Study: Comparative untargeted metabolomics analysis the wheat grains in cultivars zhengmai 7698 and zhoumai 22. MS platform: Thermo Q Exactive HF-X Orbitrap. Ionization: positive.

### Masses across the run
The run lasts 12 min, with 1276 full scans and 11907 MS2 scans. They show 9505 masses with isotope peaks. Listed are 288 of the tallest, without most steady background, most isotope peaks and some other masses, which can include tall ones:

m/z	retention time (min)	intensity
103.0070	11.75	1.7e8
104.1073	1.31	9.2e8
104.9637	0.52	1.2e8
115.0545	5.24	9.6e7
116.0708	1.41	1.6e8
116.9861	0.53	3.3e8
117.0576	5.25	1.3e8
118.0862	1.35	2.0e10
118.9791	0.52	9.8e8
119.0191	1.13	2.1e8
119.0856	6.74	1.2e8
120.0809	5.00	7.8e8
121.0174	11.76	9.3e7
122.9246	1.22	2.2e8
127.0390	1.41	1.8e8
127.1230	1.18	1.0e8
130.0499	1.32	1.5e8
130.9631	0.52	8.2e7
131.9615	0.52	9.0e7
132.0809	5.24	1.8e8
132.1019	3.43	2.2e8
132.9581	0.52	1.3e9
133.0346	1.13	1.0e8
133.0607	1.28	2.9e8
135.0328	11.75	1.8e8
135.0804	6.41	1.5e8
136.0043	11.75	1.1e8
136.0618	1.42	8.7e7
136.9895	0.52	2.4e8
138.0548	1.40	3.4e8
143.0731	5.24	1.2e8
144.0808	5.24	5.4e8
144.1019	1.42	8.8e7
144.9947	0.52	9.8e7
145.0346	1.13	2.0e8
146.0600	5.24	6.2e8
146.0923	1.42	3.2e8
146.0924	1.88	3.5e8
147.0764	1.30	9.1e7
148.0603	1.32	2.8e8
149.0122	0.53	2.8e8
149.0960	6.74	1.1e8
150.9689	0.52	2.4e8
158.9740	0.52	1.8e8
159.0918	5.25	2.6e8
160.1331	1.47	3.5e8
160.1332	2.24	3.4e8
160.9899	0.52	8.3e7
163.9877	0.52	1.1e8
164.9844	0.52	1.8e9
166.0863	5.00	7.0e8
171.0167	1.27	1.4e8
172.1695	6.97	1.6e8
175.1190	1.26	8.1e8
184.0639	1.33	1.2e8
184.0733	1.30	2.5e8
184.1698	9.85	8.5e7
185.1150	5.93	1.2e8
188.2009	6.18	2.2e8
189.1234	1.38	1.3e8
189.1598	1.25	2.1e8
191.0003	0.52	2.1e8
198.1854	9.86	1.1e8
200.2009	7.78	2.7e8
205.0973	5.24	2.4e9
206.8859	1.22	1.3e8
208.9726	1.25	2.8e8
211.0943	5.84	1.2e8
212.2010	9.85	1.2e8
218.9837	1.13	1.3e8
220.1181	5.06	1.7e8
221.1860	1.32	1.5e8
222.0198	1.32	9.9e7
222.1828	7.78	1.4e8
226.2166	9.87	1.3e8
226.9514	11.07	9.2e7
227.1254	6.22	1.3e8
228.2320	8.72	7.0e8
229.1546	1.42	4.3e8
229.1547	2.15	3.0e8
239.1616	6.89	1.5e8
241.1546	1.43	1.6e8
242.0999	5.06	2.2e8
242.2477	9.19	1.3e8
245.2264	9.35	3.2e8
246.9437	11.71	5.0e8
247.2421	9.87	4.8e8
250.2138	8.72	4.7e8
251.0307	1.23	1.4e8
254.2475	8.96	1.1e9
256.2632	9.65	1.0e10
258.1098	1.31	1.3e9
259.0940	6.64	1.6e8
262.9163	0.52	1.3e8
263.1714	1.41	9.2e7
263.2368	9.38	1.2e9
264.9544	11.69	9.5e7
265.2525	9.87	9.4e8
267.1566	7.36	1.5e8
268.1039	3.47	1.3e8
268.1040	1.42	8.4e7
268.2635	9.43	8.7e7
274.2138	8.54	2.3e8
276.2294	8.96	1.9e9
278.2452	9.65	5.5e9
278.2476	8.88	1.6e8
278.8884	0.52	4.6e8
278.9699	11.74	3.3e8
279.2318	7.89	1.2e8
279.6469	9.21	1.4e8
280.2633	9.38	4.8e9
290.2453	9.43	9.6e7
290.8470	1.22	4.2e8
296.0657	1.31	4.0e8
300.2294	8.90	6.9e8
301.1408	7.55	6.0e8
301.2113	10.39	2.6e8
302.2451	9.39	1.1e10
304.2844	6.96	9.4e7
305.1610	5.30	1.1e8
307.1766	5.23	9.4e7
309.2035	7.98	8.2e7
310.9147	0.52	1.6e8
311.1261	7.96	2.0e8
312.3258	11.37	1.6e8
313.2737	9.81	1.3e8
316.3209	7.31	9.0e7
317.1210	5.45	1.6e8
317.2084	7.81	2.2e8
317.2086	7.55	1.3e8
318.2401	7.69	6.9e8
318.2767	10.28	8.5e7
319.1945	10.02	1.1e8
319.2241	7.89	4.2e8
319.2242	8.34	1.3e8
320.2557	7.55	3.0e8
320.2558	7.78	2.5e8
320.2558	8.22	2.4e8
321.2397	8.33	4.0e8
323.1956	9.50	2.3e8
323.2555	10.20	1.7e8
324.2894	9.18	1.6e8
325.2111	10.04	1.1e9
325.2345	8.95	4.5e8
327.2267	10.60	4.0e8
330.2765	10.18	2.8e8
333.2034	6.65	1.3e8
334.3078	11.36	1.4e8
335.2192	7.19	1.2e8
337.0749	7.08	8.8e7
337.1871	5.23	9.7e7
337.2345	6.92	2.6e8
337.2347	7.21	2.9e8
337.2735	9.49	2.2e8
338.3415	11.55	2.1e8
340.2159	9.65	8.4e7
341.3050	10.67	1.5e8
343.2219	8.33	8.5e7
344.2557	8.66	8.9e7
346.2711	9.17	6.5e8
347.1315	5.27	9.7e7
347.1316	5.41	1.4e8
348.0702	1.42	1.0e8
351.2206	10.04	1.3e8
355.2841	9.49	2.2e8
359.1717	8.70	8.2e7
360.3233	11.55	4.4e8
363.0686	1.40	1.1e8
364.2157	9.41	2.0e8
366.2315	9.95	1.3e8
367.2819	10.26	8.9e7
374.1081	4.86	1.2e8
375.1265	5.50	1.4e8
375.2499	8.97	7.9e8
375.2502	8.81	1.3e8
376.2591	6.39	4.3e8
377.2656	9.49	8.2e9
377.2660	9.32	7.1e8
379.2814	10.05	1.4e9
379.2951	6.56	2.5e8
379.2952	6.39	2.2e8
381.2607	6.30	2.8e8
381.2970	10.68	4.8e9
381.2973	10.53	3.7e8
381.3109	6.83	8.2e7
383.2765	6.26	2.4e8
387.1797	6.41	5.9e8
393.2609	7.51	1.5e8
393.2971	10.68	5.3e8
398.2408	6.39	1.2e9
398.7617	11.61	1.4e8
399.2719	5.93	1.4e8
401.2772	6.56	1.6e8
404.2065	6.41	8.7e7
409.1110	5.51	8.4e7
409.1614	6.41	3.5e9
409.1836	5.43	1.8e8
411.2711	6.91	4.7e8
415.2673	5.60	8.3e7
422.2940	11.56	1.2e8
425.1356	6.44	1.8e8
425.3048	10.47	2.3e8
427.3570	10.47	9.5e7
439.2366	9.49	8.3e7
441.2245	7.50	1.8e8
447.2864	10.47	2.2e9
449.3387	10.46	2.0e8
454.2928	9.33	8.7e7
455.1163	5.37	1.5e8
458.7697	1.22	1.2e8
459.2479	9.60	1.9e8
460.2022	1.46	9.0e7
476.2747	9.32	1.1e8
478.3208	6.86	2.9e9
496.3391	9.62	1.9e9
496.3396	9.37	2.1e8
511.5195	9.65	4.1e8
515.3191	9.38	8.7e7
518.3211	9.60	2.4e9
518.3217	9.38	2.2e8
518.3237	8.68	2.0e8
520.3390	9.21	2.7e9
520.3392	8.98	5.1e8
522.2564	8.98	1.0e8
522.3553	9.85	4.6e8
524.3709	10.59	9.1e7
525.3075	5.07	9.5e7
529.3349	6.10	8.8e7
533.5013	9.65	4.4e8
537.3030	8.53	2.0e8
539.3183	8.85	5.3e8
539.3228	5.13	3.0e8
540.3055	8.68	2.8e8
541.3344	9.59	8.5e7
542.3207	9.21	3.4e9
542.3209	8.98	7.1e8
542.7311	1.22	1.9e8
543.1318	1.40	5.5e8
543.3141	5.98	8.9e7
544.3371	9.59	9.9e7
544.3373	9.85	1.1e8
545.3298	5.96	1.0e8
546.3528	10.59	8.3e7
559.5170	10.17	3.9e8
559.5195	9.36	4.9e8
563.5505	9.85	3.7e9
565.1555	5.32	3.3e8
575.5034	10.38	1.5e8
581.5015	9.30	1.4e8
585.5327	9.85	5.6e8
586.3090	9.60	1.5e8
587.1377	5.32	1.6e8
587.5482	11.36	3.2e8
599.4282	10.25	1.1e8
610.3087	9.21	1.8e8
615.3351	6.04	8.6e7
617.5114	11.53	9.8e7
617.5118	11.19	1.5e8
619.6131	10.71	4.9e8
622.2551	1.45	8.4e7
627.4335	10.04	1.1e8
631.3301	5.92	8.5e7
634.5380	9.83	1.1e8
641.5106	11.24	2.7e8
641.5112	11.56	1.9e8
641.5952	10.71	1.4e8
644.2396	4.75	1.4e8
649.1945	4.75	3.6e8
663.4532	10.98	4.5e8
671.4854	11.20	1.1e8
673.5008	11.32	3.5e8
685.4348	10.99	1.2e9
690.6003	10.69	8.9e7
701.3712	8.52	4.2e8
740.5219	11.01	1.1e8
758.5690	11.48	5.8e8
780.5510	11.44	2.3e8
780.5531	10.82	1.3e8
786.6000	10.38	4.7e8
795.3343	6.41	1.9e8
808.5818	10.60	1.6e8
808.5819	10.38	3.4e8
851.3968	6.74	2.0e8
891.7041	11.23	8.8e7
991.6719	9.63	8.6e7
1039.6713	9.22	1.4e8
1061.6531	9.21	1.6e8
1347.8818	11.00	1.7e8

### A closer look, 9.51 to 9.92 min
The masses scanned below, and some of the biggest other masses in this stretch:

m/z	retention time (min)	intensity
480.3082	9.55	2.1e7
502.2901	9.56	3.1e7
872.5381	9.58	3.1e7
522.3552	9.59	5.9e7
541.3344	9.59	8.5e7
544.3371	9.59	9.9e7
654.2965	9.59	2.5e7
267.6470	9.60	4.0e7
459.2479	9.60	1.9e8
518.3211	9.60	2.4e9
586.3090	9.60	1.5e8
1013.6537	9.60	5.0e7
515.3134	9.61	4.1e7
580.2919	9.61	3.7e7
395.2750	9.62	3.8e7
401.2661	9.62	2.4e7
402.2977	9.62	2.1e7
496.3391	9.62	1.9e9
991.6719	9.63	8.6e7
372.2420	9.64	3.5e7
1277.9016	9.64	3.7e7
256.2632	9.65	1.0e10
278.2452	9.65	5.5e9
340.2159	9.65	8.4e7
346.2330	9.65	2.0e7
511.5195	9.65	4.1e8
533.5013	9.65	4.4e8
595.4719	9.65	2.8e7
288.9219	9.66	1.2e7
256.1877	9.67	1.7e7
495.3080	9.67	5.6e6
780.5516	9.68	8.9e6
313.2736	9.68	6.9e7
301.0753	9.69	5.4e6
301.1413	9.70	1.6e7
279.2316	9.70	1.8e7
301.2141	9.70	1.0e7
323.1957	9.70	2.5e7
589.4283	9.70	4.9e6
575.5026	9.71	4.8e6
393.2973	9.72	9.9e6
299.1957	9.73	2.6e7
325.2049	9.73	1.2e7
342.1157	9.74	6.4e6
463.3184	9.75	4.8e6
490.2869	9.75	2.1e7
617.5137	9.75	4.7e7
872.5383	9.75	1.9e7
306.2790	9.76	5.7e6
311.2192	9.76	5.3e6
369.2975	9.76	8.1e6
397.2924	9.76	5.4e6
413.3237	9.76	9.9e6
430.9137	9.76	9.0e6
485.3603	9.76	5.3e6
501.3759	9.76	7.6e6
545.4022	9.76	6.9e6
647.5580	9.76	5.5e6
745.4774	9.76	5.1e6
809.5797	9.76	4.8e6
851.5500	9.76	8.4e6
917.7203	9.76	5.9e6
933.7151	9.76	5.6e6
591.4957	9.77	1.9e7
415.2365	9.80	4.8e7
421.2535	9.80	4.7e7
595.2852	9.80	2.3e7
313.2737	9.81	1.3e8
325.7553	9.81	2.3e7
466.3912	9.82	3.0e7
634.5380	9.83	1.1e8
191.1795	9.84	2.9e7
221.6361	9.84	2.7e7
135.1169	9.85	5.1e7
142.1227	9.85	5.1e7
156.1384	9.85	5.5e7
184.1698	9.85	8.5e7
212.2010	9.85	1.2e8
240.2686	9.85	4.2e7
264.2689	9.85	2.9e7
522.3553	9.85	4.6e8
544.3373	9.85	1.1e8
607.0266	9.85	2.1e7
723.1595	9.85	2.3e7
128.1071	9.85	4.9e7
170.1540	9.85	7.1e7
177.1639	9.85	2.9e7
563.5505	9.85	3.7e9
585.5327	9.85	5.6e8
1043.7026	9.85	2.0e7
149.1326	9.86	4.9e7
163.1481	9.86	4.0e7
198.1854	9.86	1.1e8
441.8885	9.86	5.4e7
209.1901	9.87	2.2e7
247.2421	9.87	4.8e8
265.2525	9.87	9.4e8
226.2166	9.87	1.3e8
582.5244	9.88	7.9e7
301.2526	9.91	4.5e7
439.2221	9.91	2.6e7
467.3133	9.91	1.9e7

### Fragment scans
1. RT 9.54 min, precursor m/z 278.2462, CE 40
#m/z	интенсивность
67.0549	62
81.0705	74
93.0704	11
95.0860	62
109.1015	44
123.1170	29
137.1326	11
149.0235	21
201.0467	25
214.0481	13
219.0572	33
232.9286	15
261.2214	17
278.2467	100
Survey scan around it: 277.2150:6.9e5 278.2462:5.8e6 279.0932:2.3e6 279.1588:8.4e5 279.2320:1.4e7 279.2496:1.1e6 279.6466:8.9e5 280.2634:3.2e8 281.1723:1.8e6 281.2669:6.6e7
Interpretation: Likely Palmitamide, CCCCCCCCCCCCCCCC(N)=O or a close isomer (C16H33NO, [M+Na]+). (p = 0.81). Likely class: Fatty Acyls. This ion alone may not settle the call.
Fragment ions:
- 67.0549 C5H7+
- 81.0705 C6H9+
- 93.0704 C7H9+
- 95.0860 C7H11+
- 109.1015 C8H13+
- 123.1170 C9H15+
- 137.1326 C10H17+
- 278.2467 C16H33NNaO+ precursor

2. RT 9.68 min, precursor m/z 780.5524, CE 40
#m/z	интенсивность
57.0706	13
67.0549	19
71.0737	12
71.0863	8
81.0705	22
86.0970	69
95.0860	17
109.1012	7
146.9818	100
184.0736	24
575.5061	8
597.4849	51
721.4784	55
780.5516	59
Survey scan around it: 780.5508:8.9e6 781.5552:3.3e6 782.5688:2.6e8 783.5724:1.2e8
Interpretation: Likely formula C42H80NO8P ([M+Na]+, ion C42H80NNaO8P+). (p = 0.90). Likely class: Glycerophospholipids.
Fragment ions:
- 57.0706 C4H9+
- 67.0549 C5H7+
- 71.0863 C5H11+
- 81.0705 C6H9+
- 86.0970 C5H12N+
- 95.0860 C7H11+
- 109.1012 C8H13+
- 146.9818 C2H5NaO4P+
- 575.5061 C37H67O4+
- 721.4784 C39H71NaO8P+ (C3H9N lost)
- 780.5516 C42H80NNaO8P+ precursor

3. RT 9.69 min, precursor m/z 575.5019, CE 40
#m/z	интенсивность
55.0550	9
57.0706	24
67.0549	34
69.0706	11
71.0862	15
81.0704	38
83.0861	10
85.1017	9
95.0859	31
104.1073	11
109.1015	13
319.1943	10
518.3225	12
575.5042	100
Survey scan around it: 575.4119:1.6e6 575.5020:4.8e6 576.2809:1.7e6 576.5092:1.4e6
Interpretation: Fragments with one fitting formula: 109.1015 C8H13+, 104.1073 C5H14NO+, 95.0859 C7H11+, 85.1017 C6H13+, 83.0861 C6H11+, 81.0704 C6H9+, 71.0862 C5H11+, 69.0706 C5H9+, 67.0549 C5H7+, 57.0706 C4H9+, 55.0550 C4H7+. Often a marker: 104.1073 (choline); isomers are possible.

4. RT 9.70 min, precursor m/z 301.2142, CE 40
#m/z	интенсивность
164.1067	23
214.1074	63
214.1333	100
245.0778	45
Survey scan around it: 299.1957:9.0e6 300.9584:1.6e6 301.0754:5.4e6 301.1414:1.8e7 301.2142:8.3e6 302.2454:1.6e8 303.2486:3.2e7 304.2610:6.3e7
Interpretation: Composition C18H30NaO2+; not identified further. This ion alone may not settle the call. The spectrum may be mixed.

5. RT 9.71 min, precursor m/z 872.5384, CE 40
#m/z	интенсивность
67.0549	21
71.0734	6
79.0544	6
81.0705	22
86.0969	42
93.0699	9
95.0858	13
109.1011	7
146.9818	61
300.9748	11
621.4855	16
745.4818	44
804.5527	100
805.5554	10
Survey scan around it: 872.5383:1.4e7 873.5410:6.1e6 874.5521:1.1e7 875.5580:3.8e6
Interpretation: Fragments with one fitting formula: 109.1011 C8H13+, 95.0858 C7H11+, 93.0699 C7H9+, 86.0969 C5H12N+, 81.0705 C6H9+, 79.0544 C6H7+, 67.0549 C5H7+. Often a marker: 86.0969 (leucine or isoleucine immonium); isomers are possible.

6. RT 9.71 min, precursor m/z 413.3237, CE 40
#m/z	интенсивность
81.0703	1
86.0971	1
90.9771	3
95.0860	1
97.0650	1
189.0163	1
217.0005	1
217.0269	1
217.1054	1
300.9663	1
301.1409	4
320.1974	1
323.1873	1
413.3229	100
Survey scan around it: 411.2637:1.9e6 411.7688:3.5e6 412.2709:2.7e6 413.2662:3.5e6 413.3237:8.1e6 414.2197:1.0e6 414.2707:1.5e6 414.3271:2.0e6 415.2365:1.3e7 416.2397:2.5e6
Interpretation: Fragments with one fitting formula: 97.0650 C6H9O+, 95.0860 C7H11+, 86.0971 C5H12N+, 81.0703 C6H9+. Often a marker: 86.0971 (leucine or isoleucine immonium); isomers are possible.

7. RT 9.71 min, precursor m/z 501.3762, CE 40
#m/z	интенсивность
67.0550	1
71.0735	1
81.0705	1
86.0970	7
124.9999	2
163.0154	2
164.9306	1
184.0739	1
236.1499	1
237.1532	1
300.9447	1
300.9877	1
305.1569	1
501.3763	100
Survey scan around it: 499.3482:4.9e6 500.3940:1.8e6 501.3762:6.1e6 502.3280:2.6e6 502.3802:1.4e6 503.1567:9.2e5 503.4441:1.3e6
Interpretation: Candidate ion formulas, none certain: C22H54N4O6P+ 0.24. Fragments with one fitting formula: 86.0970 C5H12N+, 81.0705 C6H9+, 67.0550 C5H7+.

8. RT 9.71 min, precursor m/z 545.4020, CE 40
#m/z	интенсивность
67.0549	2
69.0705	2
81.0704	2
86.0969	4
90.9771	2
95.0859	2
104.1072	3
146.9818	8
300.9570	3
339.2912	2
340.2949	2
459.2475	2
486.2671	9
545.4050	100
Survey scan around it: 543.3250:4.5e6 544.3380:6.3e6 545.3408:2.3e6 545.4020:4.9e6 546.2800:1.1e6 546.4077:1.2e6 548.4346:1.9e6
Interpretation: Fragments with one fitting formula: 104.1072 C5H14NO+, 95.0859 C7H11+, 86.0969 C5H12N+, 81.0704 C6H9+, 69.0705 C5H9+, 67.0549 C5H7+. Often a marker: 104.1072 (choline); isomers are possible.

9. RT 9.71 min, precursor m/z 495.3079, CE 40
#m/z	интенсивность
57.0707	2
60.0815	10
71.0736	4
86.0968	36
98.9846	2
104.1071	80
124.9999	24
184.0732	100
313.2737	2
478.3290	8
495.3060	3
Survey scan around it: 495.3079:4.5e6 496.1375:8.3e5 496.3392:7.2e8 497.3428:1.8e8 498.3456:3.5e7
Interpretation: Fragments with one fitting formula: 104.1071 C5H14NO+, 86.0968 C5H12N+, 60.0815 C3H10N+. Often a marker: 104.1071 (choline); isomers are possible.

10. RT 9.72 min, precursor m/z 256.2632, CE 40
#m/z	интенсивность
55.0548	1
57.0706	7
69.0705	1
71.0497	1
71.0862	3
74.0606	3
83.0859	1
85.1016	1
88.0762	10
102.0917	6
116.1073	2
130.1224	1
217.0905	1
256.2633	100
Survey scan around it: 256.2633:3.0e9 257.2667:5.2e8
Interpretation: Elutes with scan 1, and the two masses fit one molecule, C16H33NO, as [M+Na]+ there and [M+H]+ here. Putatively Palmitamide (C16H33NO, [M+H]+): CCCCCCCCCCCCCCCC(N)=O Chain, branch and double-bond positions are not determined.
Fragment ions:
- 55.0548 C4H7+
- 57.0706 C4H9+
- 69.0705 C5H9+
- 71.0497 C4H7O+
- 71.0862 C5H11+
- 74.0606 C3H8NO+
- 83.0859 C6H11+
- 85.1016 C6H13+
- 88.0762 C4H10NO+
- 102.0917 C5H12NO+
- 116.1073 C6H14NO+
- 130.1224 C7H16NO+
- 256.2633 C16H34NO+ precursor

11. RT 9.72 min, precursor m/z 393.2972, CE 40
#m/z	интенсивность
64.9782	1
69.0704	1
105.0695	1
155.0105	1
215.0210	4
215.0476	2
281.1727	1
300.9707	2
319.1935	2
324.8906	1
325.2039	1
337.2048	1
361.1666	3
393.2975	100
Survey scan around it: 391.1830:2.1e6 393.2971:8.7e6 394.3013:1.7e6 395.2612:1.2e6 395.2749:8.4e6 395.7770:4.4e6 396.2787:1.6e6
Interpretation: Fragments with one fitting formula: 105.0695 C8H9+, 69.0704 C5H9+.

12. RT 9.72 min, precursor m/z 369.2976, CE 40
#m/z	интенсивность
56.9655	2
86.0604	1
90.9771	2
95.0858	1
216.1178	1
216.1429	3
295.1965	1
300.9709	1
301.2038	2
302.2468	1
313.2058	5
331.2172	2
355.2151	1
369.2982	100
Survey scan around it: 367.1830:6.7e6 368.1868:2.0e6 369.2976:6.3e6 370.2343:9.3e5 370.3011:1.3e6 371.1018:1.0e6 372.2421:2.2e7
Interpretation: Fragments with one fitting formula: 95.0858 C7H11+, 86.0604 C4H8NO+.

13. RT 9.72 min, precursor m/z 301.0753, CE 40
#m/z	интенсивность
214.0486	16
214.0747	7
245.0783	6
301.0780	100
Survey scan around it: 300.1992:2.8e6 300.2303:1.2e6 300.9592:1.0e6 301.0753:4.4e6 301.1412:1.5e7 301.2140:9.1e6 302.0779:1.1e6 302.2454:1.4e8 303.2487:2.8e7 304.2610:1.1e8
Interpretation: Tentative composition C14H13N4O2S+. (p = 0.54) The spectrum may be mixed.
Fragment ions:
- 214.0486 C10H6N4O2+•
- 214.0747 C12H10N2O2+•
- 301.0780 C14H13N4O2S+ precursor

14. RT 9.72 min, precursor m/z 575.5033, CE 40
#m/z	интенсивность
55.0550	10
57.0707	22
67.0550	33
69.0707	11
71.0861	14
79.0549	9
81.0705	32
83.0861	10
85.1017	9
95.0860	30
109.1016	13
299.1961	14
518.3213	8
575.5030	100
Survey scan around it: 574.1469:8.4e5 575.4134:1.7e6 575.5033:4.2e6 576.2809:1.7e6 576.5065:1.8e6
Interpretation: Fragments with one fitting formula: 109.1016 C8H13+, 95.0860 C7H11+, 85.1017 C6H13+, 83.0861 C6H11+, 81.0705 C6H9+, 79.0549 C6H7+, 71.0861 C5H11+, 69.0707 C5H9+, 67.0550 C5H7+, 57.0707 C4H9+, 55.0550 C4H7+.

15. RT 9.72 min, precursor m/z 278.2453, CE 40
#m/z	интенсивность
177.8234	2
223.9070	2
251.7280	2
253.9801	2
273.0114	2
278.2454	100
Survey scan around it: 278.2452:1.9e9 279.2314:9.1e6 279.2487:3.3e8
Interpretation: Composition C16H33NNaO+; not identified further. This ion alone may not settle the call.

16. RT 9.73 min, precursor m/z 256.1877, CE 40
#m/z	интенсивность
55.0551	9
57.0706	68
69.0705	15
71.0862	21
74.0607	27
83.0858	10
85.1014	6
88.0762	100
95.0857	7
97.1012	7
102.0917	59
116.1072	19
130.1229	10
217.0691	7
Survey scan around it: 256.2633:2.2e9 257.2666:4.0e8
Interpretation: Fragments with one fitting formula: 130.1229 C7H16NO+, 116.1072 C6H14NO+, 102.0917 C5H12NO+, 88.0762 C4H10NO+, 85.1014 C6H13+, 74.0607 C3H8NO+, 71.0862 C5H11+, 57.0706 C4H9+, 55.0551 C4H7+. The spectrum may be mixed.

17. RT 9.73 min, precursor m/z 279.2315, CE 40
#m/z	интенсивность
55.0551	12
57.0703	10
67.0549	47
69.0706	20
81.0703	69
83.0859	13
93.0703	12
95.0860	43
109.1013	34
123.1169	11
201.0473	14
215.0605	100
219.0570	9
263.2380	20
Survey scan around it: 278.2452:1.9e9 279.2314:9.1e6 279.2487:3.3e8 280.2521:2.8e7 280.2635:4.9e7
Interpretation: Composition C18H31O2+; not identified further. (p = 0.98) The spectrum may be mixed.
Fragment ions:
- 55.0551 C4H7+
- 57.0703 C4H9+
- 67.0549 C5H7+
- 69.0706 C5H9+
- 81.0703 C6H9+
- 83.0859 C6H11+
- 93.0703 C7H9+
- 95.0860 C7H11+
- 109.1013 C8H13+
- 123.1169 C9H15+

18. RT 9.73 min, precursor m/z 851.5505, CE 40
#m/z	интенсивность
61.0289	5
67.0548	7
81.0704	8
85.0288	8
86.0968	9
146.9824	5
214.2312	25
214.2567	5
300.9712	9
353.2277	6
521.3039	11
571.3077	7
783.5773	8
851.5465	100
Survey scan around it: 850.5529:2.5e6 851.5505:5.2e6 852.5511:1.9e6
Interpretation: Fragments with one fitting formula: 86.0968 C5H12N+, 85.0288 C4H5O2+, 81.0704 C6H9+, 67.0548 C5H7+, 61.0289 C2H5O2+. Often a marker: 86.0968 (leucine or isoleucine immonium); isomers are possible.

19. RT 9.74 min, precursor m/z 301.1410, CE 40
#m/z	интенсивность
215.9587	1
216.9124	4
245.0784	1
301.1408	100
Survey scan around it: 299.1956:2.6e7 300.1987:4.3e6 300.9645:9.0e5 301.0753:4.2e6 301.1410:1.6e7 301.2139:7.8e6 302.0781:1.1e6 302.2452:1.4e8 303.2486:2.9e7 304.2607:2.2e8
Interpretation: Tentative composition C16H22NaO4+. May be an in-source fragment.

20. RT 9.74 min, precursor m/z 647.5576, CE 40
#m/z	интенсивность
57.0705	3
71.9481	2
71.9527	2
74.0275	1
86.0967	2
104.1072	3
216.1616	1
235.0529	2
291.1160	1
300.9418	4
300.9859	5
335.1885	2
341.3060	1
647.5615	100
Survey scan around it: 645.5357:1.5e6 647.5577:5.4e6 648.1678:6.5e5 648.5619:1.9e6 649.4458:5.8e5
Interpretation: Fragments with one fitting formula: 104.1072 C5H14NO+, 86.0967 C5H12N+, 57.0705 C4H9+. Often a marker: 104.1072 (choline), 86.0967 (leucine or isoleucine immonium); isomers are possible.

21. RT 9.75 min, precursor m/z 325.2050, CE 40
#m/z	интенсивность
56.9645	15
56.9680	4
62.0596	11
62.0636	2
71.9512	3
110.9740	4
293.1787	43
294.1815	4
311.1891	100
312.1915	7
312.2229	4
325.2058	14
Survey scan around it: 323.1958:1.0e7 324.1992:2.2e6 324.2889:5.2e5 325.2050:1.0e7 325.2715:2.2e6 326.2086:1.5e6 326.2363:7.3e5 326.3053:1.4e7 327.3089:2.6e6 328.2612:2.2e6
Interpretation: Neutral losses: CH4O to 293.1787. Fragments with one fitting formula: 62.0596 C2H8NO+.

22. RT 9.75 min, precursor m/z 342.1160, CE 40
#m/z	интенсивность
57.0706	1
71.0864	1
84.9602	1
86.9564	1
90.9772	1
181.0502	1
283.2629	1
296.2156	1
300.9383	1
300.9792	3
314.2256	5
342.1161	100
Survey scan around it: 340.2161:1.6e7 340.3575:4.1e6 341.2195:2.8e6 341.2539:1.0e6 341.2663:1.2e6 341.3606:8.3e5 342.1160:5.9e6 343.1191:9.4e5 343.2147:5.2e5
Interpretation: Fragments with one fitting formula: 71.0864 C5H11+, 57.0706 C4H9+.

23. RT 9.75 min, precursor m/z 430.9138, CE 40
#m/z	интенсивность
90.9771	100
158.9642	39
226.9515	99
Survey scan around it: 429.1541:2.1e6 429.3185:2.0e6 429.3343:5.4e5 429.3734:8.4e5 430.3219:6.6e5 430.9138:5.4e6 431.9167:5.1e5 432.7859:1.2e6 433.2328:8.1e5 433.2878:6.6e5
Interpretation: Reads as salt cluster ion. (p = 0.80)

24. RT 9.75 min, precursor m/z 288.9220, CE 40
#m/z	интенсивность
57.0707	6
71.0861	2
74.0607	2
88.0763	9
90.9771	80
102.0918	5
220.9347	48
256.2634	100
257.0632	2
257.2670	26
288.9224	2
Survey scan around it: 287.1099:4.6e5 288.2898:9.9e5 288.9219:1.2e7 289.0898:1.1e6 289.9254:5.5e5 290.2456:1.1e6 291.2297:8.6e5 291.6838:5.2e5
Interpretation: Reads as inorganic or metal-containing ion. A better scan would help confirm this. (p = 0.78)

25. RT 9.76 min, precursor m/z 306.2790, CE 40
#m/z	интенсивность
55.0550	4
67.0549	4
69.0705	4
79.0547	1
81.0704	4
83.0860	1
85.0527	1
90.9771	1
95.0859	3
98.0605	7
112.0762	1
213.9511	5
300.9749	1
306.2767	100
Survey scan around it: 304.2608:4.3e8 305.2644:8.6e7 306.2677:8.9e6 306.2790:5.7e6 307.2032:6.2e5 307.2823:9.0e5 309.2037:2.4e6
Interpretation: Fragments with one fitting formula: 112.0762 C6H10NO+, 98.0605 C5H8NO+, 95.0859 C7H11+, 83.0860 C6H11+, 81.0704 C6H9+, 79.0547 C6H7+, 69.0705 C5H9+, 67.0549 C5H7+, 55.0550 C4H7+. The spectrum may be mixed.

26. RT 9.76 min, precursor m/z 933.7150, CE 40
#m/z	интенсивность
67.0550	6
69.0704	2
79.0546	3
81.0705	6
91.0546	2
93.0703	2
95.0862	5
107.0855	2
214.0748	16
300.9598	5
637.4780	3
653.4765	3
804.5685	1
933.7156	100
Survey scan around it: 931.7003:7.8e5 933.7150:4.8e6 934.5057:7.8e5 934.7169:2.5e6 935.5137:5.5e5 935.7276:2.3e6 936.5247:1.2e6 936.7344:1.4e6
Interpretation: Tentative composition C57H98NaO8+. The call may need more than this one scan. (p = 0.67).
Fragment ions:
- 67.0550 C5H7+
- 69.0704 C5H9+
- 79.0546 C6H7+
- 81.0705 C6H9+
- 91.0546 C7H7+
- 93.0703 C7H9+
- 95.0862 C7H11+
- 107.0855 C8H11+
- 933.7156 C57H98NaO8+ precursor

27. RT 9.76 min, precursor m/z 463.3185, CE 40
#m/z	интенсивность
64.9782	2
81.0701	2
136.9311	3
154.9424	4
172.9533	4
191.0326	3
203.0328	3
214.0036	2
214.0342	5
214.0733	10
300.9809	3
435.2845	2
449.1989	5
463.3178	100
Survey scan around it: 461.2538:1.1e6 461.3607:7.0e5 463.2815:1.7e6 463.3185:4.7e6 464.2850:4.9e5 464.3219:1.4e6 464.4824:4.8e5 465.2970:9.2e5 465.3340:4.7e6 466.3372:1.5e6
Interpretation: Fragments with one fitting formula: 81.0701 C6H9+.

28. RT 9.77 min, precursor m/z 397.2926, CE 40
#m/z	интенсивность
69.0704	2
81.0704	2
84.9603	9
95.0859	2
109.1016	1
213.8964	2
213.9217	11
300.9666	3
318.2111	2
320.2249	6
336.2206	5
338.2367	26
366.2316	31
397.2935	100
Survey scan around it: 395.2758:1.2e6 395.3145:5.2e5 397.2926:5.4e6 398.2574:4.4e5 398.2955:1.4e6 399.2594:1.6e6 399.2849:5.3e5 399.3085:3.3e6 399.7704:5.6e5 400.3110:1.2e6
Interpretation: Fragments with one fitting formula: 95.0859 C7H11+, 81.0704 C6H9+, 69.0704 C5H9+.

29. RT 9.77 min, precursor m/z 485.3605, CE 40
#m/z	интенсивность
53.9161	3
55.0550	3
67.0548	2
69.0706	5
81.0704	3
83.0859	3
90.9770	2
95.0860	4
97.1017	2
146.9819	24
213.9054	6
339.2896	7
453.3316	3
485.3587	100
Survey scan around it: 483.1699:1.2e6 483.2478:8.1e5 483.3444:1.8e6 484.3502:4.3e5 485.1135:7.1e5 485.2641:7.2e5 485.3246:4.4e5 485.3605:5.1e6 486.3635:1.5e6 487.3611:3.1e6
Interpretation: Fragments with one fitting formula: 97.1017 C7H13+, 95.0860 C7H11+, 83.0859 C6H11+, 81.0704 C6H9+, 69.0706 C5H9+, 67.0548 C5H7+, 55.0550 C4H7+.

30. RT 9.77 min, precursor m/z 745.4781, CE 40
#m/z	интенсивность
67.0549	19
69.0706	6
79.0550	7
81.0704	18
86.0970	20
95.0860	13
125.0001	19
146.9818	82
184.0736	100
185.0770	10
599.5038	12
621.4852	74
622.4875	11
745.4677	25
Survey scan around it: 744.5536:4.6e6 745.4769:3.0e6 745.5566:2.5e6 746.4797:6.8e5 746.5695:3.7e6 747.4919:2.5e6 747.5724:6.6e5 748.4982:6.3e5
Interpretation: Fragments with one fitting formula: 95.0860 C7H11+, 86.0970 C5H12N+, 81.0704 C6H9+, 79.0550 C6H7+, 69.0706 C5H9+, 67.0549 C5H7+.

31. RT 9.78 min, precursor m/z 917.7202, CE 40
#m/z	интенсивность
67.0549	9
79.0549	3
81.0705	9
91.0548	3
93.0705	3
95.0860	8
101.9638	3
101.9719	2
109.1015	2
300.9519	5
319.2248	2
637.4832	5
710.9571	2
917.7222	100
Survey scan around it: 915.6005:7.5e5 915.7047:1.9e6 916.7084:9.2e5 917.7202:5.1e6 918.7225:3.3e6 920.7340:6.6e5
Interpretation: Tentative composition C57H98NaO7+.
Fragment ions:
- 67.0549 C5H7+
- 79.0549 C6H7+
- 81.0705 C6H9+
- 91.0548 C7H7+
- 93.0705 C7H9+
- 95.0860 C7H11+
- 109.1015 C8H13+
- 319.2248 C18H32NaO3+
- 917.7222 C57H98NaO7+ precursor

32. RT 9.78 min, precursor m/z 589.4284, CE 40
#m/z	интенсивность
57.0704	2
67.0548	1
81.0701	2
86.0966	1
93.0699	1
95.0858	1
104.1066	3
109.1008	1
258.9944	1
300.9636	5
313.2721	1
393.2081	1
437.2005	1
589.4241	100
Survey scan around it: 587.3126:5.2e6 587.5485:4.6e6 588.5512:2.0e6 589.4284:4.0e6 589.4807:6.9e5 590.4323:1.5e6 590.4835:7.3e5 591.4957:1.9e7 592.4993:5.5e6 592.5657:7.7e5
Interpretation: Fragments with one fitting formula: 109.1008 C8H13+, 104.1066 C5H14NO+, 95.0858 C7H11+, 93.0699 C7H9+, 86.0966 C5H12N+, 81.0701 C6H9+, 67.0548 C5H7+, 57.0704 C4H9+. Often a marker: 104.1066 (choline); isomers are possible.

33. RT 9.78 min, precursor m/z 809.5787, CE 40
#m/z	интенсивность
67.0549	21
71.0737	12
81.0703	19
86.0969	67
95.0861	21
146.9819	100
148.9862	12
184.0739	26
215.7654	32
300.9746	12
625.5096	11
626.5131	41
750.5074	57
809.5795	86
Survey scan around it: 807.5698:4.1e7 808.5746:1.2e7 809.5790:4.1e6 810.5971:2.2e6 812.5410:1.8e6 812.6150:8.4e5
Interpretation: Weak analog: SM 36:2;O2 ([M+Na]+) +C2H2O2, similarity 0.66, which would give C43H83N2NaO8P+. Neutral losses: C3H9N to 750.5074. Fragments with one fitting formula: 95.0861 C7H11+, 86.0969 C5H12N+, 81.0703 C6H9+, 67.0549 C5H7+.

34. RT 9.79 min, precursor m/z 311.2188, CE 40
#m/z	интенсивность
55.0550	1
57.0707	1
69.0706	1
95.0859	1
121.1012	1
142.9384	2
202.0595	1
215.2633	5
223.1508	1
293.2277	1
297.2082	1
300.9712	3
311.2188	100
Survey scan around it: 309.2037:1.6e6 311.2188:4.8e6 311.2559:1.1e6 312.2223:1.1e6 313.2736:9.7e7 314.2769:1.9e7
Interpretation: Fragments with one fitting formula: 95.0859 C7H11+, 69.0706 C5H9+, 57.0707 C4H9+, 55.0550 C4H7+.

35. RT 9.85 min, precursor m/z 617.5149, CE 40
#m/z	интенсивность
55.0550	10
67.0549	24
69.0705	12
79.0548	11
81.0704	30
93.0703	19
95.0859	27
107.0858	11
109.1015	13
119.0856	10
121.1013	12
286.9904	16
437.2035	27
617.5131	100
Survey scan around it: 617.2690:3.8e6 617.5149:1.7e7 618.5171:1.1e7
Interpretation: Tentative composition C39H69O5+. (p = 0.70).
Fragment ions:
- 55.0550 C4H7+
- 67.0549 C5H7+
- 69.0705 C5H9+
- 79.0548 C6H7+
- 81.0704 C6H9+
- 93.0703 C7H9+
- 95.0859 C7H11+
- 107.0858 C8H11+
- 109.1015 C8H13+
- 119.0856 C9H11+
- 121.1013 C9H13+
- 617.5131 C39H69O5+ precursor

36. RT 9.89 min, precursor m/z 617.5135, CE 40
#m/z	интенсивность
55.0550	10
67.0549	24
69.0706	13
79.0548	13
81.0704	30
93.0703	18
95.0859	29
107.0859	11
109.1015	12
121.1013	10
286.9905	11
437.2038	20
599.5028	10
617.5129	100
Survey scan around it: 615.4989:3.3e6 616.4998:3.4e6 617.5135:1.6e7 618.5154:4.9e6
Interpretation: Tentative composition C39H69O5+.
Fragment ions:
- 55.0550 C4H7+
- 67.0549 C5H7+
- 69.0706 C5H9+
- 79.0548 C6H7+
- 81.0704 C6H9+
- 93.0703 C7H9+
- 95.0859 C7H11+
- 107.0859 C8H11+
- 109.1015 C8H13+
- 121.1013 C9H13+
- 599.5028 C39H67O4+ (H2O lost)
- 617.5129 C39H69O5+ precursor

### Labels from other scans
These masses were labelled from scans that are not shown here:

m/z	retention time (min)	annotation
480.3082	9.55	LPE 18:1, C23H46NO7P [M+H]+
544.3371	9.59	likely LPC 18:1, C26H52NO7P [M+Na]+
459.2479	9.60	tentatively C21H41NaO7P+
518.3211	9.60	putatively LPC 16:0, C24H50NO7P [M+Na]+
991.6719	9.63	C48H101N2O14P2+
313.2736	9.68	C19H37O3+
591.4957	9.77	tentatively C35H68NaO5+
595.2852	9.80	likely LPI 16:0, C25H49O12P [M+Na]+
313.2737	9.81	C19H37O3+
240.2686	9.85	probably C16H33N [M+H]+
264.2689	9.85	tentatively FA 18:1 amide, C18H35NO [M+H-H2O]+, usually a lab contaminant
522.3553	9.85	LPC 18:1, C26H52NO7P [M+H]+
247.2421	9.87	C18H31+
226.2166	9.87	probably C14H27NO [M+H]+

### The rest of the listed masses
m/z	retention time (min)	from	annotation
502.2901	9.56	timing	probably [M+Na]+ of the molecule that gives 480.3082 (LPE 18:1)
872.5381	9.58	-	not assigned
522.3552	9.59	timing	probably [M+H]+ of the molecule that gives 544.3371 (likely LPC 18:1)
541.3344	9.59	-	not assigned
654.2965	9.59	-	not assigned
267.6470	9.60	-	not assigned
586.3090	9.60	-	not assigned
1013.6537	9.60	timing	probably [2M+Na]+ of the molecule that gives 518.3211 (putatively LPC 16:0)
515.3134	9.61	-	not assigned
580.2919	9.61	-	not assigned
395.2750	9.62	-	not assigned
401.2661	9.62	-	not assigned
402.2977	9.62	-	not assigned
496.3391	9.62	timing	probably [M+H]+ of the molecule that gives 518.3211 (putatively LPC 16:0)
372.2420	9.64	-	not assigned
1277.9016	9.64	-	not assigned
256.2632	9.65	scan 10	putatively Palmitamide or an isomer, C16H33NO [M+H]+, usually a lab contaminant
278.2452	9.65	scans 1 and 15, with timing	probably [M+Na]+ of the molecule that gives 256.2632 (putatively Palmitamide or an isomer), usually a lab contaminant
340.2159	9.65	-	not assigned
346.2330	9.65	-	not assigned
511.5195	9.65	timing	probably [2M+H]+ of the molecule that gives 256.2632 (putatively Palmitamide or an isomer), usually a lab contaminant
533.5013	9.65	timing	probably [2M+Na]+ of the molecule that gives 256.2632 (putatively Palmitamide or an isomer), usually a lab contaminant
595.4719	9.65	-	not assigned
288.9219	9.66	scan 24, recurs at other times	probably an inorganic or metal-containing ion (perhaps background, or a peak's tail)
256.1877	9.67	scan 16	not assigned
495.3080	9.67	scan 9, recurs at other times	not assigned (perhaps background, or a peak's tail)
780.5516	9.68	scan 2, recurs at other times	probably C42H80NO8P [M+Na]+ (perhaps background, or a peak's tail)
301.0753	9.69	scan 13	tentatively C14H13N4O2S+ (the spectrum may be mixed)
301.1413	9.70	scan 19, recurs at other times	tentatively C16H22NaO4+ (perhaps background, or a peak's tail)
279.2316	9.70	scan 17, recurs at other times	C18H31O2+ (the spectrum may be mixed) (perhaps background, or a peak's tail)
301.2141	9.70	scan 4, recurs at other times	probably C18H30NaO2+ (the spectrum may be mixed) (perhaps background, or a peak's tail)
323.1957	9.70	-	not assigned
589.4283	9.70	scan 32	not assigned
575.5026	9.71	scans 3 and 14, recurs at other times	not assigned (perhaps background, or a peak's tail)
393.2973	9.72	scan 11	not assigned
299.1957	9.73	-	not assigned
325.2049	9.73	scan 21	not assigned
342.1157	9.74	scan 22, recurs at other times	not assigned (perhaps background, or a peak's tail)
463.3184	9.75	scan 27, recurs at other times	not assigned (perhaps background, or a peak's tail)
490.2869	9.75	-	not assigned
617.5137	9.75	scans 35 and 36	tentatively C39H69O5+
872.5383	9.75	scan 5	not assigned
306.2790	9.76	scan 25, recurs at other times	not assigned (perhaps background, or a peak's tail)
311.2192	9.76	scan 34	not assigned
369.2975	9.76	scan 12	not assigned
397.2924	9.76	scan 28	not assigned
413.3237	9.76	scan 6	not assigned
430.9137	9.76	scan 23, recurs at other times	probably a salt cluster ion (perhaps background, or a peak's tail)
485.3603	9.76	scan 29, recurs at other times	not assigned (perhaps background, or a peak's tail)
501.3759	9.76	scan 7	not assigned
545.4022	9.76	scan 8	not assigned
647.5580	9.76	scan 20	not assigned
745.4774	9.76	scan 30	not assigned
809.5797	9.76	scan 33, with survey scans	probably an isotope peak of 806.5656
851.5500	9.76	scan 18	not assigned
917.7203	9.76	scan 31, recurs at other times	tentatively C57H98NaO7+ (perhaps background, or a peak's tail)
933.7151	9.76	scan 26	tentatively C57H98NaO8+
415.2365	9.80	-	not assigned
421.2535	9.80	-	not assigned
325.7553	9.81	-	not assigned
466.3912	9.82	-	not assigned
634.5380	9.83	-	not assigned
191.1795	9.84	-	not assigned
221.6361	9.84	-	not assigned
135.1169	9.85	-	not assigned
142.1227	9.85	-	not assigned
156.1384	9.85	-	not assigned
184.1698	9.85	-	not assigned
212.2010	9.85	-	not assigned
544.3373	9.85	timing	probably [M+Na]+ of the molecule that gives 522.3553 (LPC 18:1)
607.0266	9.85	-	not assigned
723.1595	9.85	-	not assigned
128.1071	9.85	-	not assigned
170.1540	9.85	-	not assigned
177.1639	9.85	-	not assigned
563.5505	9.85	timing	probably [2M+H]+ of the molecule that gives 264.2689 (tentatively FA 18:1 amide), usually a lab contaminant
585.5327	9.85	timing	probably [2M+Na]+ of the molecule that gives 264.2689 (tentatively FA 18:1 amide), usually a lab contaminant
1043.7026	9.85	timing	probably [2M+H]+ of the molecule that gives 522.3553 (LPC 18:1)
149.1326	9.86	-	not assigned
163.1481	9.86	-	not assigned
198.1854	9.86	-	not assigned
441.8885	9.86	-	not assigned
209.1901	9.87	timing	probably [M+H-NH3]+ of the molecule that gives 226.2166 (C14H27NO)
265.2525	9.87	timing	probably [M+H-NH3]+ of the molecule that gives 264.2689 (tentatively FA 18:1 amide), usually a lab contaminant
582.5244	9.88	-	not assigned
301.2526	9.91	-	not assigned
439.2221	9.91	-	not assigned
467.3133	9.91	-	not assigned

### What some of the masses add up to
- At 9.55 min, 2 masses probably come from one molecule, LPE 18:1 (C23H46NO7P): 480.3082 [M+H]+ and 502.2901 [M+Na]+.
- At 9.59 min, 2 masses probably come from one molecule, likely LPC 18:1 (C26H52NO7P): 544.3371 [M+Na]+ and 522.3552 [M+H]+.
- At 9.60 min, 3 masses probably come from one molecule, putatively LPC 16:0 (C24H50NO7P): 518.3211 [M+Na]+, 496.3391 [M+H]+ and 1013.6537 [2M+Na]+.
- At 9.65 min, 4 masses probably come from one molecule, putatively Palmitamide or an isomer (C16H33NO), usually a lab contaminant: 256.2632 [M+H]+, 278.2452 [M+Na]+, 511.5195 [2M+H]+ and 533.5013 [2M+Na]+.
- At 9.85 min, 3 masses probably come from one molecule, LPC 18:1 (C26H52NO7P): 522.3553 [M+H]+, 544.3373 [M+Na]+ and 1043.7026 [2M+H]+.
- At 9.85 min, 4 masses probably come from one molecule, tentatively FA 18:1 amide (C18H35NO), usually a lab contaminant: 264.2689 [M+H-H2O]+, 563.5505 [2M+H]+, 585.5327 [2M+Na]+ and 265.2525 [M+H-NH3]+.
- At 9.87 min, 2 masses probably come from one molecule, C14H27NO: 226.2166 [M+H]+ and 209.1901 [M+H-NH3]+.